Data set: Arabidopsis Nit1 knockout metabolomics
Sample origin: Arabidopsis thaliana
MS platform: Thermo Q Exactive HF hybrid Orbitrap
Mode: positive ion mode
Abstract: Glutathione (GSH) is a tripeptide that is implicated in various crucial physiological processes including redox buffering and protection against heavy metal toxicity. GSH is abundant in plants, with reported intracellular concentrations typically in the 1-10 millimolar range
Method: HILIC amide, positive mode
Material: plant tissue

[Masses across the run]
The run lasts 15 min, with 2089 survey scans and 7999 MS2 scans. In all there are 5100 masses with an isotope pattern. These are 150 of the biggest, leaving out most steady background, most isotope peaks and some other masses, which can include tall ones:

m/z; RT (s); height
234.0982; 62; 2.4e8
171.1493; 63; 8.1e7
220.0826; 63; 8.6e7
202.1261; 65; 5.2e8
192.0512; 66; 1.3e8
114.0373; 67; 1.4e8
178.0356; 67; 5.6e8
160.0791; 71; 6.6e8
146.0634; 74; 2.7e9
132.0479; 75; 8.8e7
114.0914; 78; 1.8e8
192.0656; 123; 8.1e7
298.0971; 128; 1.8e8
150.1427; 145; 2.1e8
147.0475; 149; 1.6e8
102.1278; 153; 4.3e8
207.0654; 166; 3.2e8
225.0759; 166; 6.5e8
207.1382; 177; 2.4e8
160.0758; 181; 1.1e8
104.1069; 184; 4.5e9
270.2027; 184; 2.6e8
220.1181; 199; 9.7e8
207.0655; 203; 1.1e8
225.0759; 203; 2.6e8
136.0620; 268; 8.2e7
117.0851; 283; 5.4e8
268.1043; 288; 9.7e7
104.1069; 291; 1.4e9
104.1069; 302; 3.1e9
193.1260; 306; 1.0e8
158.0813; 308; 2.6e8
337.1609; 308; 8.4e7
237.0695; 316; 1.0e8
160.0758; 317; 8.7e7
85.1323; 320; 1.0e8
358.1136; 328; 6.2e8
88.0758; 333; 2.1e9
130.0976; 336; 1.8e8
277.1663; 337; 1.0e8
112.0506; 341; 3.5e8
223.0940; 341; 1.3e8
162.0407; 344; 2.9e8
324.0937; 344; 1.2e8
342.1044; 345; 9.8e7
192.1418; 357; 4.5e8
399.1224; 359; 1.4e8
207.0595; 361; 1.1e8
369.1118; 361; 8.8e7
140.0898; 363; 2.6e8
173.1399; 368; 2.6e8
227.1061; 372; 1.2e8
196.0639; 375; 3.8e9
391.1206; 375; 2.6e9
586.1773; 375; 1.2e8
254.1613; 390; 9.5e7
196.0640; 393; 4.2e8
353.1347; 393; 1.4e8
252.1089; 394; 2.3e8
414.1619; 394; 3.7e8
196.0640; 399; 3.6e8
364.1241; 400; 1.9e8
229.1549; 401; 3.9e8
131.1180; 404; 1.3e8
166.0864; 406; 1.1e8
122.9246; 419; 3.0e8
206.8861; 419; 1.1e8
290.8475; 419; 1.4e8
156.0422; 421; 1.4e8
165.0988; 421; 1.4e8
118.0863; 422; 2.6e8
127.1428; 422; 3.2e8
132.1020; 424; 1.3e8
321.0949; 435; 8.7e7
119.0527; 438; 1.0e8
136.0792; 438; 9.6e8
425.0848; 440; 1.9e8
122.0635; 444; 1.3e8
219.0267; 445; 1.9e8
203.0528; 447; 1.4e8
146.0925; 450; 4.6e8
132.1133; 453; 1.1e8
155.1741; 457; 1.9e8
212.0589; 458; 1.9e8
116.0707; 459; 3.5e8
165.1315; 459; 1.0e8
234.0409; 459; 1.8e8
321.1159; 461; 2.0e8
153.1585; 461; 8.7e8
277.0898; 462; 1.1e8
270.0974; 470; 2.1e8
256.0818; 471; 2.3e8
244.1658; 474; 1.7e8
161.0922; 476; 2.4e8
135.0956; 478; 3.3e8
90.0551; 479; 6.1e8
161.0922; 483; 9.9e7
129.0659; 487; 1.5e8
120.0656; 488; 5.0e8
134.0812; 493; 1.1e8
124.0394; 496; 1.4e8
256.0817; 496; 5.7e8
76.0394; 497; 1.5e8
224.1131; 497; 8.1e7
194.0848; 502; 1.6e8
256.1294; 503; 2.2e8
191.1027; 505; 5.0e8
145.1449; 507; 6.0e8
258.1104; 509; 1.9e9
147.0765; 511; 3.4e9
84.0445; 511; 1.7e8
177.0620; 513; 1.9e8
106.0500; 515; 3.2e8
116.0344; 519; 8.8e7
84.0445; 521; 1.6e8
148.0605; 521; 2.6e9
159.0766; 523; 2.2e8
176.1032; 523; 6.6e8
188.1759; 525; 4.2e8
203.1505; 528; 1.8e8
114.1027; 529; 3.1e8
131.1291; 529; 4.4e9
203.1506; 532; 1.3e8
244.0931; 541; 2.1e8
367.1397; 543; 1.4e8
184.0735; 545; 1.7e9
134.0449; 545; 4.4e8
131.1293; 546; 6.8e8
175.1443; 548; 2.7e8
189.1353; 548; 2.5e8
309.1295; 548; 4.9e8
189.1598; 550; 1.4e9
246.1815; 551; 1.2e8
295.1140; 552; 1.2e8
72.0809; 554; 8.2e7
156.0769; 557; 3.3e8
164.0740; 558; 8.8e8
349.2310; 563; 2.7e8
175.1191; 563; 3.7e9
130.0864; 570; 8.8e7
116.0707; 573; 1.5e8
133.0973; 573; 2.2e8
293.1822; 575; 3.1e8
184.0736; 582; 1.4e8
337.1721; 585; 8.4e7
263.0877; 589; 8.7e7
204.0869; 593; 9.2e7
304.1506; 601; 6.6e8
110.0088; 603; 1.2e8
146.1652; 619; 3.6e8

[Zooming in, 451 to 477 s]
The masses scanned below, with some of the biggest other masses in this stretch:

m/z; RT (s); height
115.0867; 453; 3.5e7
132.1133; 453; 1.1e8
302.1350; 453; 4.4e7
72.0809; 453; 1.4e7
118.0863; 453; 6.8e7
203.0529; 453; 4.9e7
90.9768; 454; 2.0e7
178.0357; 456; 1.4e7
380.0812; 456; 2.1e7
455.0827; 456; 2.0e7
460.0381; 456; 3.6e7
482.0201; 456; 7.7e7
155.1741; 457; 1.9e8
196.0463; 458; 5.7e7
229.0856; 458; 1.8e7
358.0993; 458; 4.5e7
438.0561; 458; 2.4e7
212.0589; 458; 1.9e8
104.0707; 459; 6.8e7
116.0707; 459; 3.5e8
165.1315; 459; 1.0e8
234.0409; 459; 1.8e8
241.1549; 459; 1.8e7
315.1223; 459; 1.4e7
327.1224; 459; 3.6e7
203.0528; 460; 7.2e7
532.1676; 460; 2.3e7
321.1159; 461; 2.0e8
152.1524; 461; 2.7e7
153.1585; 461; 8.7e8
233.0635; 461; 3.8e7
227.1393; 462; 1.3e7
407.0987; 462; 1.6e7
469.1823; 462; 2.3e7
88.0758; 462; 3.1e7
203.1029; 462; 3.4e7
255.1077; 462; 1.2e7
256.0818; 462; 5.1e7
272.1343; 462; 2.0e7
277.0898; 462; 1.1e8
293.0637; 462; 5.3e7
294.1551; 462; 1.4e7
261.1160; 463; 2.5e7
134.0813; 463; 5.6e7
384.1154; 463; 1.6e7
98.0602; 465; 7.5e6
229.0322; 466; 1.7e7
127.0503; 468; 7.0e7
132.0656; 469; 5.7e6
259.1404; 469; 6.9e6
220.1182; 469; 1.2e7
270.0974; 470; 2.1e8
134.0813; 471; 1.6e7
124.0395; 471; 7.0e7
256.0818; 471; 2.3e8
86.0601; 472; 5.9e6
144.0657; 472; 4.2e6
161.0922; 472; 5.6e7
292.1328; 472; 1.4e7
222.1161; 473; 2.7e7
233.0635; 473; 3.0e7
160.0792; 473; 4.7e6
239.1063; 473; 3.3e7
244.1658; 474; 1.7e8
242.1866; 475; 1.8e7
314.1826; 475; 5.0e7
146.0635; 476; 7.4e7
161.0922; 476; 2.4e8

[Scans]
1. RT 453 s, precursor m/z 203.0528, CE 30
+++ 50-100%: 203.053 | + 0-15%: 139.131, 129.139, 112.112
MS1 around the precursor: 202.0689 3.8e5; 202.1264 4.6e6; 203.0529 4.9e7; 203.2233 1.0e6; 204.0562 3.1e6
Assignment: Tentative composition C6H12NaO6+. This scan alone may not settle the call.

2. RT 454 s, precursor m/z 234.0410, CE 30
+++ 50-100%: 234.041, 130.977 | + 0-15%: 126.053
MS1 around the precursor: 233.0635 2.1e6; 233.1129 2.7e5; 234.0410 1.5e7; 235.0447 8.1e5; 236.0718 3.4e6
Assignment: Tentative composition C6H13NNaO5S+. Estimated probability 0.65.
Peak assignments:
- 126.053: C4H9NNaO2+
- 130.977: C2H4NaO3S+
- 234.041: precursor
Structure candidates for C6H13NO5S [M+Na]+, most likely first:
- C[N+](C)(CCS(=O)(=O)O)CC(=O)[O-] (in silico): 15%
- not listed: 85%

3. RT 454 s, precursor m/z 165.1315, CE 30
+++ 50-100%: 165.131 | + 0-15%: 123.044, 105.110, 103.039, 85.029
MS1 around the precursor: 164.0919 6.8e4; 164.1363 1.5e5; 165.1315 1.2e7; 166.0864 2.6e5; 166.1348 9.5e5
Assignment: Precursor loses C2H4O2 to 105.110. Formula: undetermined. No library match.

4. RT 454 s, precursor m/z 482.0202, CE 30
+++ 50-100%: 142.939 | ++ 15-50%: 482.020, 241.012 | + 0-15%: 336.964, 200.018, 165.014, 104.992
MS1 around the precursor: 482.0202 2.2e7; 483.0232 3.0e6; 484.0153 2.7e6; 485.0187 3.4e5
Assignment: Formula: undetermined. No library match.

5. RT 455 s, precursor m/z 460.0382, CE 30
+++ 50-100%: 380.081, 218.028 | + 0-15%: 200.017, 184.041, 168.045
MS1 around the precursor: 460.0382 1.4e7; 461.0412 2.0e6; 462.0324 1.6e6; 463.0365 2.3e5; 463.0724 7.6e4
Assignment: [M+Na]+ of C12H23NO10S3, probably Glucoraphanin, C[S+]([O-])CCCCC(=NOS(=O)(=O)O)SC1OC(CO)C(O)C(O)C1O. Estimated probability 0.82. Likely class: Organooxygen compounds.
Peak assignments:
- 184.041: C6H11NNaO2S+
- 380.081: C12H23NNaO7S2+ (SO3 lost)
Structure candidates for C12H23NO10S3 [M+Na]+, most likely first:
- Glucoraphanin, C[S+]([O-])CCCCC(=NOS(=O)(=O)O)SC1OC(CO)C(O)C(O)C1O: 82%
- not listed: 18%

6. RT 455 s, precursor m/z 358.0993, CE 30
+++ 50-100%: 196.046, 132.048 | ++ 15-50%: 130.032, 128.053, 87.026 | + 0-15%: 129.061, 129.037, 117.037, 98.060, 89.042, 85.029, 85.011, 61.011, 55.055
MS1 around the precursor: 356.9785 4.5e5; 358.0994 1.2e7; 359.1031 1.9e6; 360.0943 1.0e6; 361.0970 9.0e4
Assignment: [M+H]+ of C12H23NO7S2; a weak lead is CS(=O)CCCCC(=NO)SC1OC(CO)C(O)C(O)C1O or something close to it. Estimated probability 0.54. Likely class: Organooxygen compounds.
Peak assignments:
- 55.055: C4H7+
- 61.011: C2H5S+
- 85.011: C4H5S+
- 85.029: C4H5O2+
- 87.026: C4H7S+
- 89.042: C4H9S+
- 98.060: C5H8NO+
- 117.037: C5H9OS+
- 128.053: C6H10NS+
- 129.037: C6H9OS+
- 130.032: C5H8NOS+
- 132.048: C5H10NOS+
- 196.046: C6H14NO2S2+
Structure candidates for C12H23NO7S2 [M+H]+, most likely first:
- CS(=O)CCCCC(=NO)SC1OC(CO)C(O)C(O)C1O: 40%
- not listed: 60%

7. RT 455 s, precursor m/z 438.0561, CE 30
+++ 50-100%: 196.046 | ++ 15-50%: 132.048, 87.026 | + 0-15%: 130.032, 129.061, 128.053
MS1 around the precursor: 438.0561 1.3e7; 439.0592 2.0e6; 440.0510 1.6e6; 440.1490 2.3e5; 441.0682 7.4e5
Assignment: Elutes with scan 5, and the two masses fit one molecule, C12H23NO10S3, as [M+Na]+ there and [M+H]+ here. [M+H]+, C12H23NO10S3, CS(=O)CCCCC(=NOS(=O)(=O)O)SC1OC(CO)C(O)C(O)C1O, Glucoraphanin [level 2] A positional isomer or stereoisomer could give the same spectrum. (Organic oxygen compounds > Organooxygen compounds).
Peak assignments:
- 87.026: C4H7S+
- 128.053: C6H10NS+
- 130.032: C5H8NOS+
- 132.048: C5H10NOS+

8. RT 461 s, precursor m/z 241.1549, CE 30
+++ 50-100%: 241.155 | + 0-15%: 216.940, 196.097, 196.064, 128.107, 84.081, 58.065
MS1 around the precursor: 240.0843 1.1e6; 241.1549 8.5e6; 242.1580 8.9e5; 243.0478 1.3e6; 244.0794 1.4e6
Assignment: Ion formula C12H21N2O3+; adduct and structure open. Estimated probability 1.00. Likely class: Carboxylic acids and derivatives.
Peak assignments:
- 58.065: C3H8N+
- 84.081: C5H10N+
- 128.107: C7H14NO+
- 196.097: C10H14NO3+ (C2H7N lost)
- 241.155: precursor

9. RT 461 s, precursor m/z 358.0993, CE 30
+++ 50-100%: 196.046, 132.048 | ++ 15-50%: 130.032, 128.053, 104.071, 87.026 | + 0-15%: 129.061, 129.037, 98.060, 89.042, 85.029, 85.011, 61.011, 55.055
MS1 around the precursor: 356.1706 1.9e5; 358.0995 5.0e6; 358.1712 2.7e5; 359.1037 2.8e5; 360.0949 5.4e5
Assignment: Likely formula C12H23NO7S2 ([M+H]+, ion C12H24NO7S2+). Estimated probability 0.99. Likely class: Organooxygen compounds.
Peak assignments:
- 55.055: C4H7+
- 61.011: C2H5S+
- 85.011: C4H5S+
- 85.029: C4H5O2+
- 87.026: C4H7S+
- 89.042: C4H9S+
- 98.060: C5H8NO+
- 104.071: C4H10NO2+
- 128.053: C6H10NS+
- 129.037: C6H9OS+
- 130.032: C5H8NOS+
- 132.048: C5H10NOS+
- 196.046: C6H14NO2S2+
Structure candidates for C12H23NO7S2 [M+H]+, most likely first:
- CS(=O)CCCCC(=NO)SC1OC(CO)C(O)C(O)C1O: 21%
- not listed: 79%

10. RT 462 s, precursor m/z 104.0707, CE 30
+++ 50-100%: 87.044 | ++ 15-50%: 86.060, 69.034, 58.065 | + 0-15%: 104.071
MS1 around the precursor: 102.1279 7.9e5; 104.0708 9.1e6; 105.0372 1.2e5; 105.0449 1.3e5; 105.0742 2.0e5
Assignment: Appears at about the same time as scan 9, which has this ion among its fragments, so it may be a piece formed before the scan. Going by this scan only: Ion formula C4H10NO2+; adduct and structure open. May be an in-source fragment. Estimated probability 1.00.
Peak assignments:
- 58.065: C3H8N+ (CH2O2 lost)
- 69.034: C4H5O+ (H2O + NH3 lost)
- 86.060: C4H8NO+ (H2O lost)
- 87.044: C4H7O2+ (NH3 lost)
- 104.071: precursor

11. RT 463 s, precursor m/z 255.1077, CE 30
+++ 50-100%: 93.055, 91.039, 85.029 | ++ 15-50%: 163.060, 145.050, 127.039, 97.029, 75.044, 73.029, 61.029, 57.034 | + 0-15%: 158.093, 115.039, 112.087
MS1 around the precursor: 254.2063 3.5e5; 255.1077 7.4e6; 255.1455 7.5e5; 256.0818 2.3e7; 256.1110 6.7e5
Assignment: [M+H]+ of C9H18O8; a weak lead is OCC(O)COC1OC(CO)C(O)C(O)C1O or something close to it. Estimated probability 0.51.
Peak assignments:
- 57.034: C3H5O+
- 61.029: C2H5O2+
- 73.029: C3H5O2+
- 75.044: C3H7O2+
- 85.029: C4H5O2+
- 91.039: C3H7O3+
- 93.055: C3H9O3+
- 97.029: C5H5O2+
- 115.039: C5H7O3+
- 127.039: C6H7O3+
- 145.050: C6H9O4+
- 163.060: C6H11O5+ (C3H8O3 lost)
Structure candidates for C9H18O8 [M+H]+, most likely first:
- OCC(O)COC1OC(CO)C(O)C(O)C1O: 32%
- 2-(alpha-galactosyl)glycerol, OCC(CO)OC1OC(CO)C(O)C(O)C1O: 23%
- OCC(O)COC1(O)COC(C(O)CO)C1O: 3%
- not listed: 42%

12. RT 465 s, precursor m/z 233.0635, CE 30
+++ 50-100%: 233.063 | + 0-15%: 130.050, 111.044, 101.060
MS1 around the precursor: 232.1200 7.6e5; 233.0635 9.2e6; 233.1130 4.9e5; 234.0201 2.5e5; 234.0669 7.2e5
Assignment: Likely formula C7H14O7 ([M+Na]+, ion C7H14NaO7+). This ion alone may not settle the call. Estimated probability 0.92.
Peak assignments:
- 101.060: C5H9O2+
- 111.044: C6H7O2+
- 233.063: precursor

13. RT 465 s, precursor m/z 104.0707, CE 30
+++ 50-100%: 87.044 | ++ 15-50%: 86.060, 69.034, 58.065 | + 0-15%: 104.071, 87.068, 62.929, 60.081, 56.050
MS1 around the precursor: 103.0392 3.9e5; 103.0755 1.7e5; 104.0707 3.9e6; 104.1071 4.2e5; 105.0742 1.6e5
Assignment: Elutes with scan 9, whose fragments include this mass, so it may be a piece broken off in the ion source. From this scan alone: C4H9NO2, seen as [M+H]+. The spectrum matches gamma-Aminobutyric acid, NCCCC(=O)O (MSI level 2). Alternative with the same formula: 3-aminoisobutanoic acid (CC(CN)C(=O)O). (Organic acids and derivatives > Carboxylic acids and derivatives).
Peak assignments:
- 60.081: C3H10N+ (CO2 lost)
- 69.034: C4H5O+ (H2O + NH3 lost)
- 86.060: C4H8NO+ (H2O lost)
- 87.044: C4H7O2+ (NH3 lost)
- 104.071: precursor

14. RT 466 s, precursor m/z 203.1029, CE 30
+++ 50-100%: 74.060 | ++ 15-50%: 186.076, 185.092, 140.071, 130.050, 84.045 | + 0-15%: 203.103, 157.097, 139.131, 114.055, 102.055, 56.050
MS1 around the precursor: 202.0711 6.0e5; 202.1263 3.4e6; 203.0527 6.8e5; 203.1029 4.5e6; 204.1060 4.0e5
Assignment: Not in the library, but it fragments like Glutamylglycine (NC(CCC(=O)NCC(=O)O)C(=O)O) offset by -1.9793 = +CH2 -O. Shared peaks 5, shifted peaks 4. Likely C8H14N2O4, observed as [M+H]+. Treat the relationship as a lead only.
Peak assignments:
- 56.050: C3H6N+
- 74.060: C3H8NO+
- 84.045: C4H6NO+
- 102.055: C4H8NO2+
- 114.055: C5H8NO2+ (C3H7NO2 lost)
- 130.050: C5H8NO3+ (C3H7NO lost)
- 140.071: C7H10NO2+ (CH5NO2 lost)
- 157.097: C7H13N2O2+ (CH2O2 lost)
- 186.076: C8H12NO4+ (NH3 lost)
- 203.103: precursor

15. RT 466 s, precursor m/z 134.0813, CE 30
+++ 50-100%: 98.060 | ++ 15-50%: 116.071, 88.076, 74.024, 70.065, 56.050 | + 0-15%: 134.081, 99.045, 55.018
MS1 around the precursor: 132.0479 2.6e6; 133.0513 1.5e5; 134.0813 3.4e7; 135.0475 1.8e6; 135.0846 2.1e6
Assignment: Likely formula C5H11NO3 ([M+H]+, ion C5H12NO3+). Estimated probability 0.99.
Peak assignments:
- 55.018: C3H3O+
- 56.050: C3H6N+ (C2H6O3 lost)
- 70.065: C4H8N+ (CH2O2 + H2O lost)
- 74.024: C2H4NO2+ (C3H8O lost)
- 88.076: C4H10NO+ (CH2O2 lost)
- 98.060: C5H8NO+ (2 H2O lost)
- 99.045: C5H7O2+ (H2O + NH3 lost)
- 116.071: C5H10NO2+ (H2O lost)
- 134.081: precursor
Structure candidates for C5H11NO3 [M+H]+, most likely first:
- 2-amino-4-hydroxypentanoic acid, CC(O)CC(N)C(=O)O: 48%
- CCC(O)C(N)C(=O)O: 5%
- not listed: 47%

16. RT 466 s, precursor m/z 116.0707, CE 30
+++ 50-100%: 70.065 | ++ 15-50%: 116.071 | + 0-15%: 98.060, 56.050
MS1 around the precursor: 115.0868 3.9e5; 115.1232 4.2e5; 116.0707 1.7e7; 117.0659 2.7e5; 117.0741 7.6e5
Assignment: Ion formula C5H10NO2+; adduct and structure open. May be an in-source fragment. Estimated probability 1.00.
Peak assignments:
- 56.050: C3H6N+ (C2H4O2 lost)
- 70.065: C4H8N+ (CH2O2 lost)
- 98.060: C5H8NO+ (H2O lost)
- 116.071: precursor

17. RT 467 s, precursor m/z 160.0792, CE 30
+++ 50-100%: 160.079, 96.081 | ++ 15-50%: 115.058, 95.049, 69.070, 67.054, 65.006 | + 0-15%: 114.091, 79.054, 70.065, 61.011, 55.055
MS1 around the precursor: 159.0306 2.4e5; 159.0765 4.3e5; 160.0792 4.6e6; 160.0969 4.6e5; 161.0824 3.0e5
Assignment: Likely formula C7H13NOS ([M+H]+, ion C7H14NOS+). Estimated probability 0.90.
Peak assignments:
- 55.055: C4H7+
- 61.011: C2H5S+ (C5H9NO lost)
- 65.006: CH5OS+ (C6H9N lost)
- 67.054: C5H7+ (C2H7NOS lost)
- 69.070: C5H9+ (C2H5NOS lost)
- 70.065: C4H8N+ (C3H6OS lost)
- 79.054: C6H7+
- 95.049: C6H7O+
- 96.081: C6H10N+ (CH4OS lost)
- 114.091: C6H12NO+ (CH2S lost)
- 115.058: C6H11S+ (CH3NO lost)
- 160.079: precursor
Structure candidates for C7H13NOS [M+H]+, most likely first:
- 6-methylsulfinylhexanenitrile, C[S+]([O-])CCCCCC#N: 42%
- 6-(methylthio)hexanenitrile oxide, CSCCCCCC#[N+][O-]: 9%
- not listed: 49%

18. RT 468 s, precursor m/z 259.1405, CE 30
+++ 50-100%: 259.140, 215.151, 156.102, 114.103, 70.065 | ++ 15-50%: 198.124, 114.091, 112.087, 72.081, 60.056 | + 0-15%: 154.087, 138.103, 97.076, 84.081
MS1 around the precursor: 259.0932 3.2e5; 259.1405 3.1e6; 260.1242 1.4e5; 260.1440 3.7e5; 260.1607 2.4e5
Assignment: Likely formula C10H18N4O4 ([M+H]+, ion C10H19N4O4+). Estimated probability 0.99. Likely class: Carboxylic acids and derivatives.
Peak assignments:
- 70.065: C4H8N+
- 72.081: C4H10N+
- 84.081: C5H10N+
- 97.076: C5H9N2+
- 112.087: C5H10N3+
- 114.091: C6H12NO+
- 114.103: C5H12N3+
- 138.103: C7H12N3+
- 154.087: C8H12NO2+
- 156.102: C8H14NO2+
- 198.124: C9H16N3O2+ (CH3NO2 lost)
- 215.151: C9H19N4O2+ (CO2 lost)
- 259.140: precursor

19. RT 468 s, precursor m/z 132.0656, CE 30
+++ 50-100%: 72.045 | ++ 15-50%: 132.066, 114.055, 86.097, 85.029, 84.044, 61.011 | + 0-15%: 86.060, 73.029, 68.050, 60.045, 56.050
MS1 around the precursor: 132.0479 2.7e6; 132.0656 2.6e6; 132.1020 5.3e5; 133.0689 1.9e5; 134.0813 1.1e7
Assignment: Ion formula C5H10NO3+; adduct and structure open. Estimated probability 1.00. Likely class: Organooxygen compounds.
Peak assignments:
- 56.050: C3H6N+ (C2H4O3 lost)
- 60.045: C2H6NO+ (C3H4O2 lost)
- 68.050: C4H6N+ (CH2O2 + H2O lost)
- 72.045: C3H6NO+ (C2H4O2 lost)
- 73.029: C3H5O2+ (C2H5NO lost)
- 84.044: C4H6NO+ (CH4O2 lost)
- 85.029: C4H5O2+ (CH5NO lost)
- 86.060: C4H8NO+ (CH2O2 lost)
- 114.055: C5H8NO2+ (H2O lost)
- 132.066: precursor
Structure candidates for C5H11NO4 [M+H-H2O]+, most likely first:
- 3-amino-5-(hydroxymethyl)oxolane-2,4-diol, NC1C(O)OC(CO)C1O: 24%
- 3-amino-2,4,5-trihydroxypentanal, NC(C(O)C=O)C(O)CO: 12%
- 2-amino-3,4,5-trihydroxypentanal, NC(C=O)C(O)C(O)CO: 5%
- 4-amino-4-deoxy-arabinopyranose, NC1COC(O)C(O)C1O: 5%
- 5-(aminomethyl)oxolane-2,3,4-triol, NCC1OC(O)C(O)C1O: 3%
- not listed: 51%

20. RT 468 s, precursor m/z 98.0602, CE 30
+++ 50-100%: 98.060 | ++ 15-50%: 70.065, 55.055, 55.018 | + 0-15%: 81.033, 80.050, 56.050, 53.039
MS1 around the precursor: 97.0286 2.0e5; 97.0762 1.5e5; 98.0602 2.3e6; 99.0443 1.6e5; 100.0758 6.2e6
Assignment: Ion formula C5H8NO+; adduct and structure open. Estimated probability 1.00.
Peak assignments:
- 53.039: C4H5+ (CH3NO lost)
- 55.018: C3H3O+ (C2H5N lost)
- 55.055: C4H7+ (HNCO lost)
- 56.050: C3H6N+ (C2H2O lost)
- 70.065: C4H8N+ (CO lost)
- 80.050: C5H6N+ (H2O lost)
- 81.033: C5H5O+ (NH3 lost)
- 98.060: precursor

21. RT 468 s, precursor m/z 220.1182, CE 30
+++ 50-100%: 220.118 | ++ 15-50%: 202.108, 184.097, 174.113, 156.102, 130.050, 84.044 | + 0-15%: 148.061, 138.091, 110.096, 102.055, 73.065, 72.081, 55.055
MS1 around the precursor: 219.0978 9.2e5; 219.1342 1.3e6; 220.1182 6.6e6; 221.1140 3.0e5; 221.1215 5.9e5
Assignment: Level 3: related to the [M+H]+ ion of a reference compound, CC(CO)NC(CCC(=O)O)C(=O)O, with +CH2 (+14.0157 Da). (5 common, 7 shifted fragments) Ion C9H18NO5+, neutral C9H17NO5. Reads as one more CH2 (methylated form or homolog). The link is tentative.
Peak assignments:
- 72.081: C4H10N+
- 84.044: C4H6NO+
- 102.055: C4H8NO2+
- 110.096: C7H12N+
- 130.050: C5H8NO3+ (C4H10O2 lost)
- 138.091: C8H12NO+
- 148.061: C5H10NO4+ (C4H8O lost)
- 156.102: C8H14NO2+ (CH2O2 + H2O lost)
- 174.113: C8H16NO3+ (CH2O2 lost)
- 184.097: C9H14NO3+ (2 H2O lost)
- 202.108: C9H16NO4+ (H2O lost)
- 220.118: precursor

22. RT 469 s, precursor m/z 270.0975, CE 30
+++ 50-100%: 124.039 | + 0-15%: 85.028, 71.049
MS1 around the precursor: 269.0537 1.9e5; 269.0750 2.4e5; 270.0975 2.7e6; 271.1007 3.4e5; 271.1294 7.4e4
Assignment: Ion formula C12H16NO6+; adduct and structure open. Estimated probability 0.99.
Peak assignments:
- 71.049: C4H7O+
- 85.028: C4H5O2+
- 124.039: C6H6NO2+
Structure candidates for C12H15NO6 [M+H]+, most likely first:
- CC1OC([n+]2cccc(C(=O)[O-])c2)C(O)C(O)C1O (in silico): 14%
- CC1OC(OC(=O)c2cccnc2)C(O)C(O)C1O: 7%
- not listed: 79%

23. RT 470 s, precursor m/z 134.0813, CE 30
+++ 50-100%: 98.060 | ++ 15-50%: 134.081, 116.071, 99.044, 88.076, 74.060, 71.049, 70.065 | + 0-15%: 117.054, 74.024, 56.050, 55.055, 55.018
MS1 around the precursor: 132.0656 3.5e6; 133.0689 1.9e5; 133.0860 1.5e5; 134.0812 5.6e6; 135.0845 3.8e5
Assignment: Likely formula C5H11NO3 ([M+H]+, ion C5H12NO3+). Estimated probability 0.98. Likely class: Carboxylic acids and derivatives.
Peak assignments:
- 55.018: C3H3O+
- 55.055: C4H7+ (CH5NO3 lost)
- 56.050: C3H6N+ (C2H6O3 lost)
- 70.065: C4H8N+ (CH2O2 + H2O lost)
- 71.049: C4H7O+ (CH5NO2 lost)
- 74.024: C2H4NO2+ (C3H8O lost)
- 74.060: C3H8NO+ (C2H4O2 lost)
- 88.076: C4H10NO+ (CH2O2 lost)
- 98.060: C5H8NO+ (2 H2O lost)
- 99.044: C5H7O2+ (H2O + NH3 lost)
- 116.071: C5H10NO2+ (H2O lost)
- 117.054: C5H9O3+ (NH3 lost)
- 134.081: precursor
Structure candidates for C5H11NO3 [M+H]+, most likely first:
- 5-amino-4-hydroxypentanoic acid, NCC(O)CCC(=O)O: 9%
- 4-amino-5-hydroxypentanoic acid, NC(CO)CCC(=O)O: 5%
- not listed: 86%

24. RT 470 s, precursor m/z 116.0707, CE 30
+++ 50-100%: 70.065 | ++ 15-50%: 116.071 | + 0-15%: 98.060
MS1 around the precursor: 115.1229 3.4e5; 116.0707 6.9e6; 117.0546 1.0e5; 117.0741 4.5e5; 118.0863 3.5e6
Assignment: Ion formula C5H10NO2+; adduct and structure open. Estimated probability 1.00. Likely class: Carboxylic acids and derivatives. May be an in-source fragment.
Peak assignments:
- 70.065: C4H8N+ (CH2O2 lost)
- 98.060: C5H8NO+ (H2O lost)
- 116.071: precursor

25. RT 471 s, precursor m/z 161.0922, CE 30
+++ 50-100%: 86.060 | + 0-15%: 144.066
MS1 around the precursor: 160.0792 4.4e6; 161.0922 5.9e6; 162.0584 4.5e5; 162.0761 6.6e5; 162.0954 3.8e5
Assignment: Likely formula C6H12N2O3 ([M+H]+, ion C6H13N2O3+). Estimated probability 0.99. Likely class: Carboxylic acids and derivatives.
Peak assignments:
- 86.060: C4H8NO+ (C2H5NO2 lost)
- 144.066: C6H10NO3+ (NH3 lost)
Structure candidates for C6H12N2O3 [M+H]+, most likely first:
- 2-[(4-amino-4-oxobutyl)amino]acetic acid, NC(=O)CCCNCC(=O)O: 13%
- not listed: 87%

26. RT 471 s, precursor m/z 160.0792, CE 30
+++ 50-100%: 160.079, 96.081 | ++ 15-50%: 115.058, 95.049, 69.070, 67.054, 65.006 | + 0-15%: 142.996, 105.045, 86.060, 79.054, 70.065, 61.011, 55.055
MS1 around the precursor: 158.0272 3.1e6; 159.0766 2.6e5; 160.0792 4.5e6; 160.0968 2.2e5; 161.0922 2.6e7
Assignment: Likely formula C7H13NOS ([M+H]+, ion C7H14NOS+). Estimated probability 0.84.
Peak assignments:
- 55.055: C4H7+
- 61.011: C2H5S+ (C5H9NO lost)
- 65.006: CH5OS+ (C6H9N lost)
- 67.054: C5H7+ (C2H7NOS lost)
- 69.070: C5H9+ (C2H5NOS lost)
- 70.065: C4H8N+ (C3H6OS lost)
- 79.054: C6H7+
- 86.060: C4H8NO+ (C3H6S lost)
- 95.049: C6H7O+
- 96.081: C6H10N+ (CH4OS lost)
- 115.058: C6H11S+ (CH3NO lost)
- 160.079: precursor
Structure candidates for C7H13NOS [M+H]+, most likely first:
- 6-methylsulfinylhexanenitrile, C[S+]([O-])CCCCCC#N: 61%
- 6-(methylthio)hexanenitrile oxide, CSCCCCCC#[N+][O-]: 7%
- not listed: 32%

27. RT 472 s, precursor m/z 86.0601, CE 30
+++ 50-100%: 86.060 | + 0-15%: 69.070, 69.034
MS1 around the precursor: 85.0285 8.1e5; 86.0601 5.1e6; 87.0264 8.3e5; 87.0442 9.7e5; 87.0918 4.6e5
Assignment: Ion formula C4H8NO+; adduct and structure open. Estimated probability 1.00.
Peak assignments:
- 69.034: C4H5O+ (NH3 lost)
- 86.060: precursor

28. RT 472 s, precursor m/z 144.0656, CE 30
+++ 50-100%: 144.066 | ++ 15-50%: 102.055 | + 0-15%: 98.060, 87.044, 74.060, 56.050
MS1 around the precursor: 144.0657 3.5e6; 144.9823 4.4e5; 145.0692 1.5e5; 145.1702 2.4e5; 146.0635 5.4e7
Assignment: Ion formula C6H10NO3+; adduct and structure open. Estimated probability 1.00.
Peak assignments:
- 56.050: C3H6N+ (C3H4O3 lost)
- 74.060: C3H8NO+ (C3H2O2 lost)
- 87.044: C4H7O2+ (C2H3NO lost)
- 98.060: C5H8NO+ (CH2O2 lost)
- 102.055: C4H8NO2+ (C2H2O lost)
- 144.066: precursor

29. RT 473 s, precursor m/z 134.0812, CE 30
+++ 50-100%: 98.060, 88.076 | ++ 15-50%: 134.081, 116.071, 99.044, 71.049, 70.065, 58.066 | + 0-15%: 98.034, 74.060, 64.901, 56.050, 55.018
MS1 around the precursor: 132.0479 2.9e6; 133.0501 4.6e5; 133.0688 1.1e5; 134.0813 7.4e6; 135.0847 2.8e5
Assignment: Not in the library, but it fragments like 2-Amino-4-ethoxy-3-hydroxybutanoic acid (CCOCC(O)C(N)C(=O)O) offset by -30.0106 = -CH2O. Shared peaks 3, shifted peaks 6. So [M+H]+ of C5H11NO3. The scaffold is a hypothesis.
Peak assignments:
- 56.050: C3H6N+ (C2H6O3 lost)
- 58.066: C3H8N+ (C2H4O3 lost)
- 70.065: C4H8N+ (CH2O2 + H2O lost)
- 71.049: C4H7O+ (CH5NO2 lost)
- 74.060: C3H8NO+ (C2H4O2 lost)
- 88.076: C4H10NO+ (CH2O2 lost)
- 98.060: C5H8NO+ (2 H2O lost)
- 99.044: C5H7O2+ (H2O + NH3 lost)
- 116.071: C5H10NO2+ (H2O lost)
- 134.081: precursor

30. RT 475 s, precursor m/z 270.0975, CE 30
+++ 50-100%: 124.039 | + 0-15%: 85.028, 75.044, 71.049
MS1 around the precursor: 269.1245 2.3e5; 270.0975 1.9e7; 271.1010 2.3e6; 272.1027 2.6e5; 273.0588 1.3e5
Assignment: Ion formula C12H16NO6+; adduct and structure open. Estimated probability 0.99.
Peak assignments:
- 71.049: C4H7O+
- 75.044: C3H7O2+
- 85.028: C4H5O2+
- 124.039: C6H6NO2+
Structure candidates for C12H15NO6 [M+H]+, most likely first:
- CC1OC([n+]2cccc(C(=O)[O-])c2)C(O)C(O)C1O (in silico): 14%
- CC1OC(OC(=O)c2cccnc2)C(O)C(O)C1O: 7%
- not listed: 79%

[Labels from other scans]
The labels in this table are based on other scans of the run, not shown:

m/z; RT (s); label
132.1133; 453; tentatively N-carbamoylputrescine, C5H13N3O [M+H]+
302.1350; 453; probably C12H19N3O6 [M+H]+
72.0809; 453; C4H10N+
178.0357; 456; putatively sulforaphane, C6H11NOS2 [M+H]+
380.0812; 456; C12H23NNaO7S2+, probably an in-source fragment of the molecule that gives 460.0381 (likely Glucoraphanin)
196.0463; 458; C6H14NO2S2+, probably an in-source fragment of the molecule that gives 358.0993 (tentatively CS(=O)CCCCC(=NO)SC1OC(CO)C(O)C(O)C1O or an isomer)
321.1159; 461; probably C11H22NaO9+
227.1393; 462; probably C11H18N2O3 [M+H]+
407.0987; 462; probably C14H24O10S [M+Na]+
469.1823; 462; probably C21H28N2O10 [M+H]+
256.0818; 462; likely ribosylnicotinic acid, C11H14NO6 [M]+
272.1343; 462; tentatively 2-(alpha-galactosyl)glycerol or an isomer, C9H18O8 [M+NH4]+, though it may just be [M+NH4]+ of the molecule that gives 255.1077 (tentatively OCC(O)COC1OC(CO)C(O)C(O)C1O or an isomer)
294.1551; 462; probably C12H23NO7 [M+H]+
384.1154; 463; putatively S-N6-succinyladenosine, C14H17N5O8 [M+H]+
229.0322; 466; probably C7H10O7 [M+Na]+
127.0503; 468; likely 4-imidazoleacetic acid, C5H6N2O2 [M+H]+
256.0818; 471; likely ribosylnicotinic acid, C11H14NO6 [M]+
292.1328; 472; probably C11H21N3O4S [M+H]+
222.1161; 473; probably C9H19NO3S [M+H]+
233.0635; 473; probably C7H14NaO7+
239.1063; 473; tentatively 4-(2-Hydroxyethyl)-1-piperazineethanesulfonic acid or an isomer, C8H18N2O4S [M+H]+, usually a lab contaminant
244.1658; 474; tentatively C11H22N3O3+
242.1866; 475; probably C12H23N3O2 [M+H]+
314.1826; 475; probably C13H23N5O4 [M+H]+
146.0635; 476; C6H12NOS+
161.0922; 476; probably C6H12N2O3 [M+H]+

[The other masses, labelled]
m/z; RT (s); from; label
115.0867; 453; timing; probably [M+H-NH3]+ of the molecule that gives 132.1133 (tentatively N-carbamoylputrescine)
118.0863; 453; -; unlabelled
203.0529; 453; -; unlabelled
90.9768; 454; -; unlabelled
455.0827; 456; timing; probably [M+NH4]+ of the molecule that gives 460.0381 (likely Glucoraphanin)
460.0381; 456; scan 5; likely Glucoraphanin, C12H23NO10S3 [M+Na]+
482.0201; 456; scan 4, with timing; probably [M+2Na-H]+ of the molecule that gives 460.0381 (likely Glucoraphanin)
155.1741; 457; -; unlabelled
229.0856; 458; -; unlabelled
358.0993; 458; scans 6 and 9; tentatively CS(=O)CCCCC(=NO)SC1OC(CO)C(O)C(O)C1O or an isomer, C12H23NO7S2 [M+H]+
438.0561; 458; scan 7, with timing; probably [M+H]+ of the molecule that gives 460.0381 (likely Glucoraphanin)
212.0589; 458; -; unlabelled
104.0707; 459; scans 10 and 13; putatively gamma-Aminobutyric acid or an isomer, C4H9NO2 [M+H]+
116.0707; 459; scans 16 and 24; C5H10NO2+
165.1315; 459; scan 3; unlabelled
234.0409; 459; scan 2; tentatively C6H13NNaO5S+
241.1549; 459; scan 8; C12H21N2O3+
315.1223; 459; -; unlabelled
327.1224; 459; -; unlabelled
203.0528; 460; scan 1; tentatively C6H12NaO6+
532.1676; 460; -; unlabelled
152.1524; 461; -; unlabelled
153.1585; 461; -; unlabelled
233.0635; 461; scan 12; probably C7H14O7 [M+Na]+
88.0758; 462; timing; probably an in-source fragment of the molecule that gives 134.0813 (C5H11NO3)
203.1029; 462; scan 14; probably C8H14N2O4 [M+H]+
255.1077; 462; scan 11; tentatively OCC(O)COC1OC(CO)C(O)C(O)C1O or an isomer, C9H18O8 [M+H]+
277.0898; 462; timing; probably [M+Na]+ of the molecule that gives 255.1077 (tentatively OCC(O)COC1OC(CO)C(O)C(O)C1O or an isomer)
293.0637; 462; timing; probably [M+K]+ of the molecule that gives 255.1077 (tentatively OCC(O)COC1OC(CO)C(O)C(O)C1O or an isomer)
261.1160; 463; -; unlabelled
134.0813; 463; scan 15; probably C5H11NO3 [M+H]+
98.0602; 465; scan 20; C5H8NO+
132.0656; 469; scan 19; C5H10NO3+
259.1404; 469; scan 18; probably C10H18N4O4 [M+H]+
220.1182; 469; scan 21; probably C9H17NO5 [M+H]+
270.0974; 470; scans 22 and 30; C12H16NO6+
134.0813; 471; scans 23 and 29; probably C5H11NO3 [M+H]+
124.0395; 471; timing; probably an in-source fragment of the molecule that gives 270.0974 (C12H16NO6+)
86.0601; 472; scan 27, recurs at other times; C4H8NO+ (perhaps background, or a peak's tail)
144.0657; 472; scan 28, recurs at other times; C6H10NO3+ (perhaps background, or a peak's tail)
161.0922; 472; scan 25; probably C6H12N2O3 [M+H]+
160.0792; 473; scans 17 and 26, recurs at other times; probably C7H13NOS [M+H]+ (perhaps background, or a peak's tail)

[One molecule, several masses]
- At 453 s, 2 masses probably come from one molecule, tentatively N-carbamoylputrescine (C5H13N3O): 132.1133 [M+H]+ and 115.0867 [M+H-NH3]+.
- At 456 s, 5 masses probably come from one molecule, likely Glucoraphanin (C12H23NO10S3): 460.0381 [M+Na]+, 438.0561 [M+H]+, 455.0827 [M+NH4]+, 482.0201 [M+2Na-H]+ and 380.0812 fragment.
- At 458 s, 2 masses probably come from one molecule, tentatively CS(=O)CCCCC(=NO)SC1OC(CO)C(O)C(O)C1O or an isomer (C12H23NO7S2): 358.0993 [M+H]+ and 196.0463 fragment.
- At 462 s, 3 masses probably come from one molecule, tentatively OCC(O)COC1OC(CO)C(O)C(O)C1O or an isomer (C9H18O8): 255.1077 [M+H]+, 277.0898 [M+Na]+ and 293.0637 [M+K]+.
- At 463 s, 2 masses probably come from one molecule, C5H11NO3: 134.0813 [M+H]+ and 88.0758 fragment.